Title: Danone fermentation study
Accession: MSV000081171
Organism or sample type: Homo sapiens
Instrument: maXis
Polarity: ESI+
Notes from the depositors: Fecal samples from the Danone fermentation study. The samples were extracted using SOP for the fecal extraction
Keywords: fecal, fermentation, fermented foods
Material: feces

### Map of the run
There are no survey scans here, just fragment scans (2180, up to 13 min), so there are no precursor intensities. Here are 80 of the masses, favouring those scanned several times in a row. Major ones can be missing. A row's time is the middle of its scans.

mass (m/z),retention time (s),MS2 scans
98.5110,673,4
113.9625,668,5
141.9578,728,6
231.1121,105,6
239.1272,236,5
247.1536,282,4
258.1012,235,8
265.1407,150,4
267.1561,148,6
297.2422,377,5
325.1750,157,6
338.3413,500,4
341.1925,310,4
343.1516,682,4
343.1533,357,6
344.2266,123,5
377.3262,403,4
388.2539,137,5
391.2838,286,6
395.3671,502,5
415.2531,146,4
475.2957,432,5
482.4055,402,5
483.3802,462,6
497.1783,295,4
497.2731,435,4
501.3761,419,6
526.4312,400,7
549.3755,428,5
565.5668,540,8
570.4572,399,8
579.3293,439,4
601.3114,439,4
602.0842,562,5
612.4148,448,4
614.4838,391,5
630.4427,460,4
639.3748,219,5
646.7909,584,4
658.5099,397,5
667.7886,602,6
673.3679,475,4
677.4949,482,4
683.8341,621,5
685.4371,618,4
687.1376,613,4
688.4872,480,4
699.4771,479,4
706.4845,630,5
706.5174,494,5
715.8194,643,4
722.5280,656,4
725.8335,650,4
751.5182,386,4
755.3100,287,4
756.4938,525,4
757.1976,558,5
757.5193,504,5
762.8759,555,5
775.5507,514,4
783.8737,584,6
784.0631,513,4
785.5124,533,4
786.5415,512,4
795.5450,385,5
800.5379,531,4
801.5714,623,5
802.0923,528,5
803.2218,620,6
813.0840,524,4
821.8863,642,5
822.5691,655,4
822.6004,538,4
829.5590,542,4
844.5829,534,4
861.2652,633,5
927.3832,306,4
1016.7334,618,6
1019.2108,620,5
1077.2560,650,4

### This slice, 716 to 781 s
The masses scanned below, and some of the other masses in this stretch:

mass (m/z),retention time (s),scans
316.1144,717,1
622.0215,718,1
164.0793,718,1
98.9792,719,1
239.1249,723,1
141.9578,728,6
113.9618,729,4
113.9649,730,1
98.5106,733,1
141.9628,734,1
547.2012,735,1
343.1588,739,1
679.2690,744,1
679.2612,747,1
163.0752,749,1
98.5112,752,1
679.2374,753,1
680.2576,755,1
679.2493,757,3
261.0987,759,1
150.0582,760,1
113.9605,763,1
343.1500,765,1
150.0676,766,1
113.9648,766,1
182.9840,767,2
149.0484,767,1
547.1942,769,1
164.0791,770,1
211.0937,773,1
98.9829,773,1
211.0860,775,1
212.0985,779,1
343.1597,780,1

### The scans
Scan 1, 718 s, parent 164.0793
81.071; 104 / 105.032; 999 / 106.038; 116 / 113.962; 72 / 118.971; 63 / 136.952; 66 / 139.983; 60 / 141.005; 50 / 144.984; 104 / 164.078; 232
C8H10N3O+; most likely C8H9N3O as [M+H]+. No structure assigned. Confidence 0.71.
Fragment ions:
  81.071 C6H9+
  105.032 C5H3N3+•

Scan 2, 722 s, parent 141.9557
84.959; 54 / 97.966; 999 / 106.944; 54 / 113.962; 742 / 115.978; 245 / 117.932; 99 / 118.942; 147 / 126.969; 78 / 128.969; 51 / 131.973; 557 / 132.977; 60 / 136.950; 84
Likely inorganic or metal-containing ion. Confidence 0.80.

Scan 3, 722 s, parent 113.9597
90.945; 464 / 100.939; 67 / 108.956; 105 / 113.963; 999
Likely inorganic or metal-containing ion. Confidence 0.80.

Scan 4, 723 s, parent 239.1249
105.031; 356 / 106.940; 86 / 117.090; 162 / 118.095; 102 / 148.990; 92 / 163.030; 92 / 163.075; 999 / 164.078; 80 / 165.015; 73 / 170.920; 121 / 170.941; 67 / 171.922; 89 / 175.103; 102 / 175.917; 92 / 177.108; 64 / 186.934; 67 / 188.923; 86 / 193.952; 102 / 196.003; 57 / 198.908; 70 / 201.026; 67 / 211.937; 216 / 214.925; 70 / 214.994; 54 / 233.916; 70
Best ion formula, uncertain: C11H20NaO4+.

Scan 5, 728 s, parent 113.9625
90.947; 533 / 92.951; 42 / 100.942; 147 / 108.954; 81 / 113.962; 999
Likely inorganic or metal-containing ion. This scan alone may not settle the call. Confidence 0.76.

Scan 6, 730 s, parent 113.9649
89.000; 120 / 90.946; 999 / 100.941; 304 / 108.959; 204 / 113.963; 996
Likely iron adduct ion: FeC2H4NO+. Confidence 0.96.

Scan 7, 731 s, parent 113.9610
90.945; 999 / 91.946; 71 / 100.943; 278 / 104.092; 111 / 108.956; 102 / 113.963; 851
Likely inorganic or metal-containing ion. This scan alone may not settle the call. Confidence 0.69.

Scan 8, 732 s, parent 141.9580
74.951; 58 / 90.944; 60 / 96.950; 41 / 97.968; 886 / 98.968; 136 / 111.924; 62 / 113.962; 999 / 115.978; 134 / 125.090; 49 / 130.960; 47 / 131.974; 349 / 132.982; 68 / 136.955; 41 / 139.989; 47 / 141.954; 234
Likely inorganic or metal-containing ion. Confidence 0.80.

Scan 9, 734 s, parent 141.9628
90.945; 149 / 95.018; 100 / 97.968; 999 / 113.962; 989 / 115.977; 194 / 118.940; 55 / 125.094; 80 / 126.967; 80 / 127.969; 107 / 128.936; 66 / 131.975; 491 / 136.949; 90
Likely inorganic or metal-containing ion. Confidence 0.80.

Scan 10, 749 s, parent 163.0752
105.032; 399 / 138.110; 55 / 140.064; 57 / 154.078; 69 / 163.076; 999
C10H11O2+; most likely C10H10O2 as [M+H]+. No structure assigned.

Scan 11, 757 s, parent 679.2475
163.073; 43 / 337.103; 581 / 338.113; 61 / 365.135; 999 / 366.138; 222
Best ion formula, uncertain: C35H35N8O5S+. This scan alone may not settle the call. Confidence 0.67.
Fragment ions:
  163.073 C6H7N6+
Ranked candidates for C35H34N8O5S [M+H]+:
  [C-]#[N+]C(=Cc1cc2c(s1)-c1ccc(N(C)CCOC(=O)NCc3ccc(COc4nc(N)nc5nc[nH]c45)cc3)cc1C2(C)C)C(=O)OC: 0.19
  COC(=O)C(C#N)=Cc1cc2c(s1)-c1ccc(N(C)CCOC(=O)NCc3ccc(COc4nc(N)nc5nc[nH]c45)cc3)cc1C2(C)C: 0.11
  none of these: 0.70

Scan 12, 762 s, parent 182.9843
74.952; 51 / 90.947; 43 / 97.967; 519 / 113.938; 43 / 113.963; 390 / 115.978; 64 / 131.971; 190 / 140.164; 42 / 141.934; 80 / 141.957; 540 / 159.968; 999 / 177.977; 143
Likely inorganic or metal-containing ion. Confidence 0.80.

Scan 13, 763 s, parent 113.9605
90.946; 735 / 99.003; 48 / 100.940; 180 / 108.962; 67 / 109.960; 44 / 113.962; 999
Likely inorganic or metal-containing ion. This scan alone may not settle the call. Confidence 0.67.

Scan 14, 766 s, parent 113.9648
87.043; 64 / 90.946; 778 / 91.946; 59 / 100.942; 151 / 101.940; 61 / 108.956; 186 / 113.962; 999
Likely iron adduct ion: FeC2H4NO+. Confidence 0.96.

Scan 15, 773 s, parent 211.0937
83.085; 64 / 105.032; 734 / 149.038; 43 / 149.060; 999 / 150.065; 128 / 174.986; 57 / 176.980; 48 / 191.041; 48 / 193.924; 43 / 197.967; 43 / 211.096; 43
Best ion formula, uncertain: C9H16NaO4+. The call may need more than this one scan.

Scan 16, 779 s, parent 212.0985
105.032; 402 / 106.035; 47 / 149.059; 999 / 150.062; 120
[M+H]+ of C11H14O4, probably 2-(2-Hydroxyethoxy)ethyl benzoate, O=C(OCCOCCO)c1ccccc1. The selected precursor is its M+1 isotope peak. Confidence 0.72.

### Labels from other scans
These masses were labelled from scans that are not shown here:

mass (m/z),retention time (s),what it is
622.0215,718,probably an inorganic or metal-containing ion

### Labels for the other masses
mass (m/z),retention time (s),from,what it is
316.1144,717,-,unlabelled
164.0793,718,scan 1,probably C8H9N3O [M+H]+
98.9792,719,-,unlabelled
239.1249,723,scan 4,tentatively C11H20NaO4+
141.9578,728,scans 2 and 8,probably an inorganic or metal-containing ion
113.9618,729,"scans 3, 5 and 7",probably an inorganic or metal-containing ion
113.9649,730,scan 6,probably an iron adduct ion
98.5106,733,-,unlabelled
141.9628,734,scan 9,probably an inorganic or metal-containing ion
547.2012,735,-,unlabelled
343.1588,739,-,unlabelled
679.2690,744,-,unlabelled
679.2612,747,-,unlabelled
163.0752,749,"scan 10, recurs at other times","probably C10H10O2 [M+H]+ (perhaps background, or a peak's tail)"
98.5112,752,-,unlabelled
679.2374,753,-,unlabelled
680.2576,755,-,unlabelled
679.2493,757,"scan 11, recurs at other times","tentatively C35H35N8O5S+ (perhaps background, or a peak's tail)"
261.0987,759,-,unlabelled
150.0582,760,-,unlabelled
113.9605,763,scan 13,probably an inorganic or metal-containing ion
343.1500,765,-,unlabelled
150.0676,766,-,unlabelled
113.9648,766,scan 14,probably an iron adduct ion
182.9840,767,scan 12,probably an inorganic or metal-containing ion
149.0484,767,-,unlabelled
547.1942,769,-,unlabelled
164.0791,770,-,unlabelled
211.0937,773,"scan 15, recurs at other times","tentatively C9H16NaO4+ (perhaps background, or a peak's tail)"
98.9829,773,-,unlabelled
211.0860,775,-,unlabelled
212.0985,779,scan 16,perhaps an isotope peak of C11H15O4+
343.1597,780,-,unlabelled